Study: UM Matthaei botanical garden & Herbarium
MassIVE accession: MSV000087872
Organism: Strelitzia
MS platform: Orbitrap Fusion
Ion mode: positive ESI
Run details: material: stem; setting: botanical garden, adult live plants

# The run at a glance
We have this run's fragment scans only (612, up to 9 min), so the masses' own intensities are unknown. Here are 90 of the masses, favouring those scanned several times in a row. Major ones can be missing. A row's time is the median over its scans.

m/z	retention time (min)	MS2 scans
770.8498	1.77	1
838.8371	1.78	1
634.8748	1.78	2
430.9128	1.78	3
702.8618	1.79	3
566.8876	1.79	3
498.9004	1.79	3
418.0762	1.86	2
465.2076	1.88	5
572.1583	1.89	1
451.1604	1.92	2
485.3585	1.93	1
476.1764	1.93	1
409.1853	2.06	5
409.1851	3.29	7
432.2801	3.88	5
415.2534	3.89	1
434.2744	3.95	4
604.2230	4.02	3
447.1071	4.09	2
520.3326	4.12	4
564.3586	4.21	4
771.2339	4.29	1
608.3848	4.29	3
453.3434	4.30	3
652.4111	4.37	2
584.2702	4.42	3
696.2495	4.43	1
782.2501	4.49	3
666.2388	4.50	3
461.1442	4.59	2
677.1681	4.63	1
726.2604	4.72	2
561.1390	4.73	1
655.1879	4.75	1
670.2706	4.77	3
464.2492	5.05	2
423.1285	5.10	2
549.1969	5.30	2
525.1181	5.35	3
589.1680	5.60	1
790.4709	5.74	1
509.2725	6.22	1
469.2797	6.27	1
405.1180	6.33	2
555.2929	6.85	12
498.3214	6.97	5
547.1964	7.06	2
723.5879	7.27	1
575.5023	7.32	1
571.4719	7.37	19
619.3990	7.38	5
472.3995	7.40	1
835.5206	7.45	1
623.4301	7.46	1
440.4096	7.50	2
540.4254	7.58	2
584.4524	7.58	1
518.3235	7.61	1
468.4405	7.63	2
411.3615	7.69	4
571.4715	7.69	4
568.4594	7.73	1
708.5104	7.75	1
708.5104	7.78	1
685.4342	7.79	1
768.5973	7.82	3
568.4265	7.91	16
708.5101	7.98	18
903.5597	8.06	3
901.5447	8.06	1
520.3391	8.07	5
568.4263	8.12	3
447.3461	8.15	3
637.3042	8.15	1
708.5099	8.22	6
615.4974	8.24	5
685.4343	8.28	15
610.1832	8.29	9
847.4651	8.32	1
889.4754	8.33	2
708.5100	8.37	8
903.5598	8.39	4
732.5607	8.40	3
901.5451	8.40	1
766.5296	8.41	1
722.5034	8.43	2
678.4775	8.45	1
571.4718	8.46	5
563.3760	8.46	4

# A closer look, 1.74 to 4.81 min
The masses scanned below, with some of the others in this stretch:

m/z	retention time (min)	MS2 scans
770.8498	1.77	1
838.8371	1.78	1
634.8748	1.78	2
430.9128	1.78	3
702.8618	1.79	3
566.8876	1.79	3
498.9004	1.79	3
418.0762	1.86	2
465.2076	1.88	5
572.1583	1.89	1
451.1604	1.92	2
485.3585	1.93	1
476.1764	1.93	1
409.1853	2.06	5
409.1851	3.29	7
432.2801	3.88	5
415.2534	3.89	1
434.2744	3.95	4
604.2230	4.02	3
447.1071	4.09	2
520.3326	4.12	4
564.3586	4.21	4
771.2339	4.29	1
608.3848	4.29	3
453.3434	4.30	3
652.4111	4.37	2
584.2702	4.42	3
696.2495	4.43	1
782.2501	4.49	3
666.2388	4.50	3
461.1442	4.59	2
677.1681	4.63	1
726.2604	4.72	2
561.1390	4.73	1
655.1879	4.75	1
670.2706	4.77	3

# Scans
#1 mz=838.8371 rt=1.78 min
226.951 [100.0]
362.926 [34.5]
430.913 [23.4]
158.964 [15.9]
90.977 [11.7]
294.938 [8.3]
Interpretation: Reads as salt cluster ion. This scan alone may not settle the call. Estimated probability 0.88.

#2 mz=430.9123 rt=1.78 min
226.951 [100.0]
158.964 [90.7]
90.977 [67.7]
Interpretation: Reads as salt cluster ion. Estimated probability 0.80.

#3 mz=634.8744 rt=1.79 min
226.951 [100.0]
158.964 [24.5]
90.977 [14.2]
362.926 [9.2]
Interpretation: Reads as salt cluster ion. Estimated probability 0.80.

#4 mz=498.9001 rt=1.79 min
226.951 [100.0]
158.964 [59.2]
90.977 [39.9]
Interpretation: Reads as salt cluster ion. Estimated probability 0.96.

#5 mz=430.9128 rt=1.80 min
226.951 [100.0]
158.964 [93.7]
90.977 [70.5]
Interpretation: Reads as salt cluster ion. Estimated probability 0.80.

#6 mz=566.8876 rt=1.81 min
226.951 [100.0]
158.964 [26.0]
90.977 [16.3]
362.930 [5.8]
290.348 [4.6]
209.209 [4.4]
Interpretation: Reads as salt cluster ion. Estimated probability 0.80.

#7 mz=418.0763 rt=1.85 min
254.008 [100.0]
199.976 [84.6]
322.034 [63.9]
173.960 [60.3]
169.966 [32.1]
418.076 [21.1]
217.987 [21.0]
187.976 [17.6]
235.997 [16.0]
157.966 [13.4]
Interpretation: Reads as iron adduct ion (FeC12H26O12+). Estimated probability 0.80.

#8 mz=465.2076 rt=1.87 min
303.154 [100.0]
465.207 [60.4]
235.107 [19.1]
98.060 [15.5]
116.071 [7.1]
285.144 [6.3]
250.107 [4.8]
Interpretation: Tentatively COC1=C(NC(CCC(N)=O)COC2OC(CO)C(O)C(O)C2O)CC(O)(CO)CC1=O or a related isomer (C19H32N2O11, [M+H]+). Estimated probability 0.51.
Peak assignments: 98.060 C5H8NO+; 116.071 C5H10NO2+; 235.107 C12H15N2O3+; 250.107 C13H16NO4+; 285.144 C13H21N2O5+ loss of C6H12O6; 303.154 C13H23N2O6+ loss of C6H10O5; 465.207 precursor
Possible structures for C19H32N2O11 [M+H]+ (probability): COC1=C(NC(CCC(N)=O)COC2OC(CO)C(O)C(O)C2O)CC(O)(CO)CC1=O: 0.26; COC1=C(NC(CCC(N)=O)COC2C(CO)OC(O)C(O)C2O)CC(O)(CO)CC1=O: 0.13; other: 0.61

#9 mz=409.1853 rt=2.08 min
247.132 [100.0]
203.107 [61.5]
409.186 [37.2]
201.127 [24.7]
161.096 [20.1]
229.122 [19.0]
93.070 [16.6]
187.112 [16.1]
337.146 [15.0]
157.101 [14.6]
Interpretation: Composition C21H29O8+; not identified further. Estimated probability 0.98.
Peak assignments: 93.070 C7H9+; 157.101 C12H13+; 161.096 C11H13O+; 187.112 C13H15O+; 201.127 C14H17O+; 203.107 C13H15O2+; 229.122 C15H17O2+ loss of C6H12O6; 247.132 C15H19O3+ loss of C6H10O5; 409.186 precursor

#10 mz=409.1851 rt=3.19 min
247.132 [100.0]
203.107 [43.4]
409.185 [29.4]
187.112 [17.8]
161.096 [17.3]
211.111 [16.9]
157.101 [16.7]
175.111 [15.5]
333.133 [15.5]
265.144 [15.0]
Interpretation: Composition C21H29O8+; not identified further. Estimated probability 0.98.
Peak assignments: 157.101 C12H13+; 161.096 C11H13O+; 187.112 C13H15O+; 203.107 C13H15O2+; 211.111 C15H15O+ loss of C6H14O7; 247.132 C15H19O3+ loss of C6H10O5; 265.144 C15H21O4+ loss of C6H8O4; 333.133 C18H21O6+ loss of C3H8O2; 409.185 precursor

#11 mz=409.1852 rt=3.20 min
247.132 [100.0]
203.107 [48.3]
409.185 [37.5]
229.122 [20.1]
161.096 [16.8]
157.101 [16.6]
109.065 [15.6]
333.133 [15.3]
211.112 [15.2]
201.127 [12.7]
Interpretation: Composition C21H29O8+; not identified further. Estimated probability 0.98.
Peak assignments: 109.065 C7H9O+; 157.101 C12H13+; 161.096 C11H13O+; 201.127 C14H17O+; 203.107 C13H15O2+; 211.112 C15H15O+ loss of C6H14O7; 229.122 C15H17O2+ loss of C6H12O6; 247.132 C15H19O3+ loss of C6H10O5; 333.133 C18H21O6+ loss of C3H8O2; 409.185 precursor

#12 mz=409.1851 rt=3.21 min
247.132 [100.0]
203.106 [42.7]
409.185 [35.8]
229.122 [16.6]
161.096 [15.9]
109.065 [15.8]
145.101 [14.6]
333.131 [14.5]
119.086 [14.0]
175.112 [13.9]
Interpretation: Composition C21H29O8+; not identified further. Estimated probability 0.98.
Peak assignments: 109.065 C7H9O+; 119.086 C9H11+; 145.101 C11H13+; 161.096 C11H13O+; 175.112 C12H15O+; 203.106 C13H15O2+; 229.122 C15H17O2+ loss of C6H12O6; 247.132 C15H19O3+ loss of C6H10O5; 409.185 precursor

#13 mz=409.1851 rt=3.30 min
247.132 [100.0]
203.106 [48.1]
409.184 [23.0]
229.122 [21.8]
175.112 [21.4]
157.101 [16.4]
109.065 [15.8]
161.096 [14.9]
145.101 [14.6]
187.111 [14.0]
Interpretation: Composition C21H29O8+; not identified further. Estimated probability 0.98.
Peak assignments: 109.065 C7H9O+; 145.101 C11H13+; 157.101 C12H13+; 161.096 C11H13O+; 175.112 C12H15O+; 187.111 C13H15O+; 203.106 C13H15O2+; 229.122 C15H17O2+ loss of C6H12O6; 247.132 C15H19O3+ loss of C6H10O5; 409.184 precursor

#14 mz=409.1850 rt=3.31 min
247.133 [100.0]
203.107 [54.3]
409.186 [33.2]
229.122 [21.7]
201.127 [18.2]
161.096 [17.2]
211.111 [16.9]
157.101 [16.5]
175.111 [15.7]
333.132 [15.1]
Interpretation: Composition C21H29O8+; not identified further. Estimated probability 0.98.
Peak assignments: 157.101 C12H13+; 161.096 C11H13O+; 175.111 C12H15O+; 201.127 C14H17O+; 203.107 C13H15O2+; 211.111 C15H15O+ loss of C6H14O7; 229.122 C15H17O2+ loss of C6H12O6; 247.133 C15H19O3+ loss of C6H10O5; 333.132 C18H21O6+ loss of C3H8O2; 409.186 precursor

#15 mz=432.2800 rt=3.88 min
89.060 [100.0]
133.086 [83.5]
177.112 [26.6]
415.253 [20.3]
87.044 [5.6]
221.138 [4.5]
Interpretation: Likely Nonaethylene glycol, OCCOCCOCCOCCOCCOCCOCCOCCOCCO (C18H38O10, [M+NH4]+). Estimated probability 0.88. Likely class: Organooxygen compounds.
Peak assignments: 87.044 C4H7O2+; 89.060 C4H9O2+ (*CCOCCO); 133.086 C6H13O3+ (*CCOCCOCCO); 177.112 C8H17O4+ (*CCOCCOCCOCCO); 221.138 C10H21O5+ (*CCOCCOCCOCCOCCO); 415.253 C18H39O10+ loss of NH3
Possible structures for C18H38O10 [M+NH4]+ (probability): Nonaethylene glycol, OCCOCCOCCOCCOCCOCCOCCOCCOCCO: 0.88; other: 0.12

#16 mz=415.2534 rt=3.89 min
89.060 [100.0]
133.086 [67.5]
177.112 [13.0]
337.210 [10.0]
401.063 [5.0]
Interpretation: Elutes with scan 15, and together they fit one molecule, C18H38O10, as [M+NH4]+ there and [M+H]+ here. C18H38O10, seen as [M+H]+; assigned to Nonaethylene glycol, OCCOCCOCCOCCOCCOCCOCCOCCOCCO. Estimated probability 0.91.
Peak assignments: 89.060 C4H9O2+ (*CCOCCO); 133.086 C6H13O3+ (*CCOCCOCCO); 177.112 C8H17O4+ (*CCOCCOCCOCCO)
Possible structures for C18H38O10 [M+H]+ (probability): Nonaethylene glycol, OCCOCCOCCOCCOCCOCCOCCOCCOCCO: 0.91; other: 0.09

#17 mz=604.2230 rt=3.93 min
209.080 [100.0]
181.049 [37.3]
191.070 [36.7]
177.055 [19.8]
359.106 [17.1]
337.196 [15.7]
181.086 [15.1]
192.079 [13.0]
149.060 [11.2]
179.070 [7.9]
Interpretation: Likely formula C26H34O15 ([M+NH4]+, ion C26H38NO15+). Estimated probability 0.96.
Peak assignments: 149.060 C9H9O2+; 177.055 C10H9O3+; 179.070 C10H11O3+; 181.049 C9H9O4+; 181.086 C10H13O3+; 191.070 C11H11O3+; 192.079 C11H12O3+•; 209.080 C11H13O4+

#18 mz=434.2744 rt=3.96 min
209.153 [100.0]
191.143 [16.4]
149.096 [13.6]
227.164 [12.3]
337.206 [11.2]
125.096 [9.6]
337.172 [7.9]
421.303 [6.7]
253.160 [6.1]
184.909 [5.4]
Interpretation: Likely formula C21H36O8 ([M+NH4]+, ion C21H40NO8+). Estimated probability 0.80.
Peak assignments: 125.096 C8H13O+; 149.096 C10H13O+; 191.143 C13H19O+; 209.153 C13H21O2+; 227.164 C13H23O3+

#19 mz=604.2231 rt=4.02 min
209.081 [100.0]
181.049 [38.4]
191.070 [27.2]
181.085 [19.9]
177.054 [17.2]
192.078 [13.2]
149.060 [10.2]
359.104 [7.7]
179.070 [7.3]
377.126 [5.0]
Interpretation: Likely formula C26H34O15 ([M+NH4]+, ion C26H38NO15+). Estimated probability 0.96.
Peak assignments: 149.060 C9H9O2+; 177.054 C10H9O3+; 179.070 C10H11O3+; 181.049 C9H9O4+; 191.070 C11H11O3+; 192.078 C11H12O3+•; 209.081 C11H13O4+

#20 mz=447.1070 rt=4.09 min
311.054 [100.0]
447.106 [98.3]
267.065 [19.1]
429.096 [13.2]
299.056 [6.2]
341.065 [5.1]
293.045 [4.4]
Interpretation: Best ion formula, uncertain: C25H19O8+. Estimated probability 0.53.
Peak assignments: 267.065 C16H11O4+ loss of C9H8O4; 293.045 C17H9O5+ loss of C8H10O3; 299.056 C16H11O6+ loss of C9H8O2; 311.054 C17H11O6+ loss of C8H8O2; 341.065 C18H13O7+ loss of C7H6O; 429.096 C25H17O7+ loss of H2O; 447.106 precursor

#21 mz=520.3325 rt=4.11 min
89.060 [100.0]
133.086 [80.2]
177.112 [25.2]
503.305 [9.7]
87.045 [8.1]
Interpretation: [M+NH4]+, C22H46O12, O(CCO)CCOCCOCCOCCOCCOCCOCCOCCOCCOCCO, undecaethylene glycol [level 2] Stereochemistry is not determined.
Peak assignments: 87.045 C4H7O2+; 89.060 C4H9O2+ (*CCOCCO); 133.086 C6H13O3+ (*CCOCCOCCO); 177.112 C8H17O4+ (*CCOCCOCCOCCO); 503.305 C22H47O12+ loss of NH3

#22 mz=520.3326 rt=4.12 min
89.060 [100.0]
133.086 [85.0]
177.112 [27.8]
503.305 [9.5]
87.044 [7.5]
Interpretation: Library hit: undecaethylene glycol; C22H46O12; [M+NH4]+; OCCOCCOCCOCCOCCOCCOCCOCCOCCOCCOCCO. Stereochemistry is not determined.
Peak assignments: 87.044 C4H7O2+; 89.060 C4H9O2+ (*CCOCCO); 133.086 C6H13O3+ (*CCOCCOCCO); 177.112 C8H17O4+ (*CCOCCOCCOCCO); 503.305 C22H47O12+ loss of NH3

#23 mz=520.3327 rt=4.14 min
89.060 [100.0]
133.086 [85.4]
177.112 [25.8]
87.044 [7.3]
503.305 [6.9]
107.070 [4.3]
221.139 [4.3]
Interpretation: undecaethylene glycol, C22H46O12, [M+NH4]+, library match (level 2). SMILES OCCOCCOCCOCCOCCOCCOCCOCCOCCOCCOCCO.
Peak assignments: 87.044 C4H7O2+; 89.060 C4H9O2+ (*CCOCCO); 133.086 C6H13O3+ (*CCOCCOCCO); 177.112 C8H17O4+ (*CCOCCOCCOCCO); 221.139 C10H21O5+ (*CCOCCOCCOCCOCCO); 503.305 C22H47O12+ loss of NH3

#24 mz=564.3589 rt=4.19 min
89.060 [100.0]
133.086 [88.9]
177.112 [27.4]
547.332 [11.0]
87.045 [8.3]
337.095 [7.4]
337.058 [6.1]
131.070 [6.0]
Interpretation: Tentative: dodecaethylene glycol (C24H50O13, [M+NH4]+), OCCOCCOCCOCCOCCOCCOCCOCCOCCOCCOCCOCCO, or a close isomer.
Peak assignments: 87.045 C4H7O2+; 89.060 C4H9O2+; 131.070 C6H11O3+; 133.086 C6H13O3+; 177.112 C8H17O4+; 547.332 C24H51O13+ loss of NH3

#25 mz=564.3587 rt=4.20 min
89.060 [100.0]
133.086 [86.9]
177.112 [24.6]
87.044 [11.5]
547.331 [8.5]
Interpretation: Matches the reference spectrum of dodecaethylene glycol. Formula C24H50O13, ion [M+NH4]+, structure O(CCO)CCOCCOCCOCCOCCOCCOCCOCCOCCOCCOCCO.
Peak assignments: 87.044 C4H7O2+; 89.060 C4H9O2+ (*CCOCCO); 133.086 C6H13O3+ (*CCOCCOCCO); 177.112 C8H17O4+ (*CCOCCOCCOCCO); 547.331 C24H51O13+ loss of NH3

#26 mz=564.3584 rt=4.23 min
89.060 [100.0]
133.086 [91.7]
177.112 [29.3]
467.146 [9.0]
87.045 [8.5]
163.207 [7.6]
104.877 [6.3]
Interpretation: C24H50O13, seen as [M+NH4]+; assigned to dodecaethylene glycol, OCCOCCOCCOCCOCCOCCOCCOCCOCCOCCOCCOCCO. Estimated probability 0.96.
Peak assignments: 87.045 C4H7O2+; 89.060 C4H9O2+ (*CCOCCO); 133.086 C6H13O3+ (*CCOCCOCCO); 177.112 C8H17O4+ (*CCOCCOCCOCCO)
Possible structures for C24H50O13 [M+NH4]+ (probability): dodecaethylene glycol, OCCOCCOCCOCCOCCOCCOCCOCCOCCOCCOCCOCCO: 0.96; other: 0.04

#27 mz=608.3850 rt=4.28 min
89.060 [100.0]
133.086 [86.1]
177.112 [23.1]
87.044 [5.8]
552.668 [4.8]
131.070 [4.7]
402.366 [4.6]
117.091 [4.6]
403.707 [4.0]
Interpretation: C26H54O14, seen as [M+NH4]+; assigned to HO-PEG13-OH, OCCOCCOCCOCCOCCOCCOCCOCCOCCOCCOCCOCCOCCO. Estimated probability 0.96. Likely class: Organooxygen compounds.
Peak assignments: 87.044 C4H7O2+; 89.060 C4H9O2+ (*CCOCCO); 117.091 C6H13O2+; 131.070 C6H11O3+; 133.086 C6H13O3+ (*CCOCCOCCO); 177.112 C8H17O4+ (*CCOCCOCCOCCO)
Possible structures for C26H54O14 [M+NH4]+ (probability): HO-PEG13-OH, OCCOCCOCCOCCOCCOCCOCCOCCOCCOCCOCCOCCOCCO: 0.96; other: 0.04

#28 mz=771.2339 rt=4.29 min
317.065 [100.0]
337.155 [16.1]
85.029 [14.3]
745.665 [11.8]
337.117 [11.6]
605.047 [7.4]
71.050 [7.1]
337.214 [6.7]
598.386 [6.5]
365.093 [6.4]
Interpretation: Tentatively COc1cc(-c2oc3cc(OC4OC(COC5OC(C)C(O)C(O)C5O)C(O)C(O)C4O)cc(O)c3c(=O)c2OC2OC(C)C(O)C(O)C2O)ccc1O or a related isomer (C34H42O20, [M+H]+). Estimated probability 0.51.
Peak assignments: 71.050 C4H7O+; 85.029 C4H5O2+; 317.065 C16H13O7+; 365.093 C10H21O14+

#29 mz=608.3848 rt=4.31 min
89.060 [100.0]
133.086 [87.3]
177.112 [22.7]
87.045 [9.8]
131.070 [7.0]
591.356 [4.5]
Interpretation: C26H54O14, seen as [M+NH4]+; assigned to HO-PEG13-OH, OCCOCCOCCOCCOCCOCCOCCOCCOCCOCCOCCOCCOCCO. Estimated probability 0.96.
Peak assignments: 87.045 C4H7O2+; 89.060 C4H9O2+ (*CCOCCO); 131.070 C6H11O3+; 133.086 C6H13O3+ (*CCOCCOCCO); 177.112 C8H17O4+ (*CCOCCOCCOCCO); 591.356 C26H55O14+ loss of NH3
Possible structures for C26H54O14 [M+NH4]+ (probability): HO-PEG13-OH, OCCOCCOCCOCCOCCOCCOCCOCCOCCOCCOCCOCCOCCO: 0.96; other: 0.04

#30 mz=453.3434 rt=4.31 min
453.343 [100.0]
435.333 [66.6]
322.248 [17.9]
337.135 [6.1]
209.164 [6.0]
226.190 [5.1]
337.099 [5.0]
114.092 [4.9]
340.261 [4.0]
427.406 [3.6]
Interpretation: [M+H]+ of C24H44N4O4; best candidate, uncertain: O=C1CCCCCNC(=O)CCCCCNC(=O)CCCCCNC(=O)CCCCCN1. Estimated probability 0.61.
Peak assignments: 114.092 C6H12NO+; 209.164 C12H21N2O+; 322.248 C18H32N3O2+ loss of C6H13NO2; 435.333 C24H43N4O3+ loss of H2O; 453.343 precursor
Possible structures for C24H44N4O4 [M+H]+ (probability): O=C1CCCCCNC(=O)CCCCCNC(=O)CCCCCNC(=O)CCCCCN1: 0.61; other: 0.39

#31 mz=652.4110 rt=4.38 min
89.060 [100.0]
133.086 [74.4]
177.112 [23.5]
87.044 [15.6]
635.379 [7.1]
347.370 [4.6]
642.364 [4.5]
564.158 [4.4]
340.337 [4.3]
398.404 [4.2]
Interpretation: Likely HO-PEG14-OH, OCCOCCOCCOCCOCCOCCOCCOCCOCCOCCOCCOCCOCCOCCO (C28H58O15, [M+NH4]+). Estimated probability 0.84.
Peak assignments: 87.044 C4H7O2+; 89.060 C4H9O2+ (*CCOCCO); 133.086 C6H13O3+ (*CCOCCOCCO); 177.112 C8H17O4+ (*CCOCCOCCOCCO)
Possible structures for C28H58O15 [M+NH4]+ (probability): HO-PEG14-OH, OCCOCCOCCOCCOCCOCCOCCOCCOCCOCCOCCOCCOCCOCCO: 0.84; other: 0.16

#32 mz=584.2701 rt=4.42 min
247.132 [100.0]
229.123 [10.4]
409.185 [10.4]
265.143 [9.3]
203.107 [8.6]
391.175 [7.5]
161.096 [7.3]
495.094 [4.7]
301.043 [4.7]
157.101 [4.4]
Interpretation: Likely formula C28H38O12 ([M+NH4]+, ion C28H42NO12+). Estimated probability 0.92.
Peak assignments: 157.101 C12H13+; 161.096 C11H13O+; 203.107 C13H15O2+; 229.123 C15H17O2+; 247.132 C15H19O3+; 265.143 C15H21O4+; 391.175 C21H27O7+ loss of C7H15NO5; 409.185 C21H29O8+ loss of C7H13NO4

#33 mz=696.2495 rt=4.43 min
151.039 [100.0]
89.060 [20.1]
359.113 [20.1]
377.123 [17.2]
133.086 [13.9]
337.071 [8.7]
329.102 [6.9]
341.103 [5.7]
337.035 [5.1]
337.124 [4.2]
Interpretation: Tentative formulas, best first: C32H42NO16+, score 0.52. If C32H42NO16+: peaks explained: 377.123 C19H21O8+, 359.113 C19H19O7+, 341.103 C19H17O6+, 337.124 C24H17O2+, 337.071 C19H13O6+, 329.102 C18H17O6+, 151.039 C8H7O3+, 133.086 C6H13O3+, 89.060 C4H9O2+.

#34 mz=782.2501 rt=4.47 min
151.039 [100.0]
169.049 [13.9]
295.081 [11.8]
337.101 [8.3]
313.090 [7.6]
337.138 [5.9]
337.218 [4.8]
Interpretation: Likely formula C35H40O19 ([M+NH4]+, ion C35H44NO19+). Estimated probability 0.97. Likely class: Tannins.
Peak assignments: 151.039 C8H7O3+; 169.049 C8H9O4+; 295.081 C14H15O7+; 337.218 C23H29O2+
Possible structures for C35H40O19 [M+NH4]+ (probability): COc1cc(C(=O)OCC2OC(Oc3ccc(OC4OC(COC(=O)c5ccc(O)c(OC)c5)C(O)C(O)C4O)c(OC)c3)C(O)C(O)C2O)ccc1O: 0.13; other: 0.87

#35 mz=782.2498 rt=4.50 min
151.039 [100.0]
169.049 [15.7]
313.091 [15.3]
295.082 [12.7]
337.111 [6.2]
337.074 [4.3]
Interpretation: Likely formula C35H40O19 ([M+NH4]+, ion C35H44NO19+). Estimated probability 0.98.
Peak assignments: 151.039 C8H7O3+; 169.049 C8H9O4+; 295.082 C14H15O7+; 313.091 C14H17O8+
Possible structures for C35H40O19 [M+NH4]+ (probability): COc1cc(C(=O)OCC2OC(Oc3ccc(OC4OC(COC(=O)c5ccc(O)c(OC)c5)C(O)C(O)C4O)c(OC)c3)C(O)C(O)C2O)ccc1O: 0.13; other: 0.87

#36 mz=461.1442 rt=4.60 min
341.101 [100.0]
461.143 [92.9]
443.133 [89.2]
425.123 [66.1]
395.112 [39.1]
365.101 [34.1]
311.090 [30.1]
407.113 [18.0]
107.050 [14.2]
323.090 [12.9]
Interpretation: Likely formula C23H24O10 ([M+H]+, ion C23H25O10+). Estimated probability 0.98.
Peak assignments: 107.050 C7H7O+; 341.101 C19H17O6+ loss of C4H8O4; 365.101 C21H17O6+; 395.112 C22H19O7+; 407.113 C23H19O7+ loss of 3 H2O; 425.123 C23H21O8+ loss of 2 H2O; 443.133 C23H23O9+ loss of H2O; 461.143 precursor

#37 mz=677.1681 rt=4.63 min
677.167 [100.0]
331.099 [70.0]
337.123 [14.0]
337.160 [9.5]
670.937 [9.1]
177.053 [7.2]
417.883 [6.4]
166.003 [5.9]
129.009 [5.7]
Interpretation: Tentatively Monoxerutin, CC1OC(OCC2OC(Oc3c(-c4ccc(O)c(O)c4)oc4cc(OCCO)cc(O)c4c3=O)C(O)C(O)C2O)C(O)C(O)C1O or a related isomer (C29H34O17, [M+Na]+). Estimated probability 0.68.
Peak assignments: 177.053 C8H10NaO3+; 331.099 C12H20NaO9+; 337.123 C24H17O2+; 337.160 C25H21O+; 677.167 precursor

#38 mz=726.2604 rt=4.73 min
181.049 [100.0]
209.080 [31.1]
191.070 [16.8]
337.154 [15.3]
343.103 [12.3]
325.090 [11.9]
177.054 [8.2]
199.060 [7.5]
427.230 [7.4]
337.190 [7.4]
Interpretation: Likely formula C33H40O17 ([M+NH4]+, ion C33H44NO17+). Estimated probability 0.84.
Peak assignments: 177.054 C10H9O3+; 181.049 C9H9O4+; 191.070 C11H11O3+; 199.060 C9H11O5+; 209.080 C11H13O4+; 337.154 C17H23NO6+•; 343.103 C15H19O9+

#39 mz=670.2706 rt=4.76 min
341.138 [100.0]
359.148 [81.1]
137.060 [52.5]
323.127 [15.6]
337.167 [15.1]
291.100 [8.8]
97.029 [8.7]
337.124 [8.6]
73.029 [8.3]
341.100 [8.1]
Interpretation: Tentatively Matairesinol 4'-[apiosyl-(1->2)-glucoside], COc1cc(CC2C(=O)OCC2Cc2ccc(OC3OC(CO)C(O)C(O)C3OC3OCC(O)(CO)C3O)c(OC)c2)ccc1O or a related isomer (C31H40O15, [M+NH4]+). Estimated probability 0.52.
Peak assignments: 73.029 C3H5O2+; 97.029 C5H5O2+; 137.060 C8H9O2+; 323.127 C20H19O4+; 337.124 C24H17O2+; 337.167 C21H23NO3+•; 341.138 C20H21O5+; 359.148 C20H23O6+

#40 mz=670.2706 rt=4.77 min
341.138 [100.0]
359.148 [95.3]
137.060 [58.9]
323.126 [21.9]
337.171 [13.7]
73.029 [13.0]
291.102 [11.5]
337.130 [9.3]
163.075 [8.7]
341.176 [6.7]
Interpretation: Tentatively Matairesinol 4'-[apiosyl-(1->2)-glucoside], COc1cc(CC2C(=O)OCC2Cc2ccc(OC3OC(CO)C(O)C(O)C3OC3OCC(O)(CO)C3O)c(OC)c2)ccc1O or a related isomer (C31H40O15, [M+NH4]+). Estimated probability 0.52.
Peak assignments: 73.029 C3H5O2+; 137.060 C8H9O2+; 163.075 C10H11O2+; 291.102 C19H15O3+; 337.130 C17H21O7+; 341.138 C20H21O5+; 341.176 C21H25O4+; 359.148 C20H23O6+

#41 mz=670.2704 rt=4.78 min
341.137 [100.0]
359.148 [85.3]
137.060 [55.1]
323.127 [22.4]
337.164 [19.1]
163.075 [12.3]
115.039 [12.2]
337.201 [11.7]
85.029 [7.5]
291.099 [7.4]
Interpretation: Tentatively Matairesinol 4'-[apiosyl-(1->2)-glucoside], COc1cc(CC2C(=O)OCC2Cc2ccc(OC3OC(CO)C(O)C(O)C3OC3OCC(O)(CO)C3O)c(OC)c2)ccc1O or a related isomer (C31H40O15, [M+NH4]+). Estimated probability 0.52.
Peak assignments: 85.029 C4H5O2+; 115.039 C5H7O3+; 137.060 C8H9O2+; 163.075 C10H11O2+; 323.127 C20H19O4+; 337.164 C18H25O6+; 337.201 C19H29O5+; 341.137 C20H21O5+; 359.148 C20H23O6+

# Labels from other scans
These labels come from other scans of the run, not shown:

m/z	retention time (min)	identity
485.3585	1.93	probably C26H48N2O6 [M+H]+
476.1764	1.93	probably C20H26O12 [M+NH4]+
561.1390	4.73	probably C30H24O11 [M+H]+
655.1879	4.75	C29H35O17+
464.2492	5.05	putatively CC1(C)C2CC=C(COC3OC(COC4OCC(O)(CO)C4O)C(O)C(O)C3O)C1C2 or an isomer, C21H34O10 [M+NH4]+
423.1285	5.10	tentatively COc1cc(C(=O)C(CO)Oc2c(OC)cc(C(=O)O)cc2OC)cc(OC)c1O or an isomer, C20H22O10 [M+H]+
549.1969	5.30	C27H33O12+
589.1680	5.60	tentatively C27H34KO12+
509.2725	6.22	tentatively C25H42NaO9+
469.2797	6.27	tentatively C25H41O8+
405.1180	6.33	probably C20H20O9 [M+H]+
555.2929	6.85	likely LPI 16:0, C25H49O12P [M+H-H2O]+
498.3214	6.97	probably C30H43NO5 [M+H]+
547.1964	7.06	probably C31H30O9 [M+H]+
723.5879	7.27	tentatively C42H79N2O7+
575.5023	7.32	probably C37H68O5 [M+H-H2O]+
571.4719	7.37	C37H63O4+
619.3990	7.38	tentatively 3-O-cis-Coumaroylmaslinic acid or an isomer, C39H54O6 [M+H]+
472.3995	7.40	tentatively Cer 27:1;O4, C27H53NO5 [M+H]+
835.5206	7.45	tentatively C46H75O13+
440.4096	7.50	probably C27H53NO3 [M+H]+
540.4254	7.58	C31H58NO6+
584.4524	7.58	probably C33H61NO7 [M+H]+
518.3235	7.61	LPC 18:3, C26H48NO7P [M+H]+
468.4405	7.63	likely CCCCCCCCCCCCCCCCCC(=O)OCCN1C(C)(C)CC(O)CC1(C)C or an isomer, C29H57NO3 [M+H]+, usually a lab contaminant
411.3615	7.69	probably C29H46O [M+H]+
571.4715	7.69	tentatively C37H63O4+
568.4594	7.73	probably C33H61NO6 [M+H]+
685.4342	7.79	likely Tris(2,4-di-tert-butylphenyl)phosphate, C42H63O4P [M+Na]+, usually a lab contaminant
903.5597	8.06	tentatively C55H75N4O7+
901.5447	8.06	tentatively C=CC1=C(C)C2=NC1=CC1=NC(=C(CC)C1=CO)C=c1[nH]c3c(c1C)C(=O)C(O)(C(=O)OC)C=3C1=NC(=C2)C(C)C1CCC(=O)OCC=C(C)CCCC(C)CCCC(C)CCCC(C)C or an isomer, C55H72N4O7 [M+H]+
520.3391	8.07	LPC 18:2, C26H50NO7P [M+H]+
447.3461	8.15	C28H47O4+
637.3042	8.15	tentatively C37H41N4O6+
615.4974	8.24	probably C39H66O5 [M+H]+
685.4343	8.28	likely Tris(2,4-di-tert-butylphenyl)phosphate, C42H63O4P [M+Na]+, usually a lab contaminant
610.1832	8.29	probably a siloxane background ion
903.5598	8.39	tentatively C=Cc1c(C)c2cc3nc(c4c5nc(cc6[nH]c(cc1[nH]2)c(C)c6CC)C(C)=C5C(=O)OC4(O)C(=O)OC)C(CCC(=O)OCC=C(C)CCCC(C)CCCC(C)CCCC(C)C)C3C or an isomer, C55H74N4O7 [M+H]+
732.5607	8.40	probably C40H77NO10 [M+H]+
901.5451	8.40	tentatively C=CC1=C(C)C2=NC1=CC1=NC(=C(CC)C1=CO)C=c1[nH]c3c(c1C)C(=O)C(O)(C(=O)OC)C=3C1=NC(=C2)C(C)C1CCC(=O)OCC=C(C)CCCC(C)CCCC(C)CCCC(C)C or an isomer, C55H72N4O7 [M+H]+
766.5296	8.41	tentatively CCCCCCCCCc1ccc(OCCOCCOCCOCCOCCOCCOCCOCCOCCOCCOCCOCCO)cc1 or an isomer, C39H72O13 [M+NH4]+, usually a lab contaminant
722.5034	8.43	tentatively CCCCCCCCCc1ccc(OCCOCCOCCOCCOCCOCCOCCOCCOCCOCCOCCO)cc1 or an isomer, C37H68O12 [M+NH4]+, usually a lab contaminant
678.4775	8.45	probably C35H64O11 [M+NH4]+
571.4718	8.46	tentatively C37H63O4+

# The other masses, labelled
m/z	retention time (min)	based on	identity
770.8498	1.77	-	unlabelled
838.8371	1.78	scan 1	probably a salt cluster ion
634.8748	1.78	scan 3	probably a salt cluster ion
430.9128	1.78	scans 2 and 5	probably a salt cluster ion
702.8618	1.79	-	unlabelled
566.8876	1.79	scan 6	probably a salt cluster ion
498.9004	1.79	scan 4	probably a salt cluster ion
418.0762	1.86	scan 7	probably an iron adduct ion
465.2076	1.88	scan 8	tentatively COC1=C(NC(CCC(N)=O)COC2OC(CO)C(O)C(O)C2O)CC(O)(CO)CC1=O or an isomer, C19H32N2O11 [M+H]+
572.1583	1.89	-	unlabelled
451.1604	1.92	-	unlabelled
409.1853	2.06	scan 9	C21H29O8+
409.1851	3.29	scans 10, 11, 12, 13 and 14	C21H29O8+
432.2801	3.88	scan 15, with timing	probably [M+NH4]+ of the molecule that gives 415.2534 (Nonaethylene glycol), usually a lab contaminant
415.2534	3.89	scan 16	Nonaethylene glycol, C18H38O10 [M+H]+, usually a lab contaminant
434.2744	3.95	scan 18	probably C21H36O8 [M+NH4]+
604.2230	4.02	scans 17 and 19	probably C26H34O15 [M+NH4]+
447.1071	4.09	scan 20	tentatively C25H19O8+
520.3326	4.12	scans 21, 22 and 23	putatively undecaethylene glycol, C22H46O12 [M+NH4]+, usually a lab contaminant
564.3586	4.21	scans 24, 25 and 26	putatively dodecaethylene glycol, C24H50O13 [M+NH4]+, usually a lab contaminant
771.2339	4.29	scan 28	tentatively COc1cc(-c2oc3cc(OC4OC(COC5OC(C)C(O)C(O)C5O)C(O)C(O)C4O)cc(O)c3c(=O)c2OC2OC(C)C(O)C(O)C2O)ccc1O or an isomer, C34H42O20 [M+H]+
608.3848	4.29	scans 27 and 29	HO-PEG13-OH, C26H54O14 [M+NH4]+, usually a lab contaminant
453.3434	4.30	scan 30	tentatively O=C1CCCCCNC(=O)CCCCCNC(=O)CCCCCNC(=O)CCCCCN1, C24H44N4O4 [M+H]+, usually a lab contaminant
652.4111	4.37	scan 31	likely HO-PEG14-OH, C28H58O15 [M+NH4]+, usually a lab contaminant
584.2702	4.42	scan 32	probably C28H38O12 [M+NH4]+
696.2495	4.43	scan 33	unlabelled
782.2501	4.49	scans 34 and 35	probably C35H40O19 [M+NH4]+
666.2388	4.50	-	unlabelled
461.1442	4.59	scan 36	probably C23H24O10 [M+H]+
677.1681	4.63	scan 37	tentatively Monoxerutin or an isomer, C29H34O17 [M+Na]+
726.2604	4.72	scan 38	probably C33H40O17 [M+NH4]+
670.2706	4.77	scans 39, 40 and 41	tentatively Matairesinol 4'-[apiosyl-(1->2)-glucoside] or an isomer, C31H40O15 [M+NH4]+
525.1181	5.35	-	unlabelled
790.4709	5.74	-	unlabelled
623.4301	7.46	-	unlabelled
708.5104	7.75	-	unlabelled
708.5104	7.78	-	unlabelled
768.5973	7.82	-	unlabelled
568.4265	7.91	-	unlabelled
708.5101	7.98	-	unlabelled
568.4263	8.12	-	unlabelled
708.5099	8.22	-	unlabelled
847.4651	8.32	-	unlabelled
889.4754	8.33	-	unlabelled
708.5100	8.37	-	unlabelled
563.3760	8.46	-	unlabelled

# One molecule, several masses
- At 3.89 min, 2 masses probably come from one molecule, Nonaethylene glycol (C18H38O10), usually a lab contaminant: 415.2534 [M+H]+ and 432.2801 [M+NH4]+.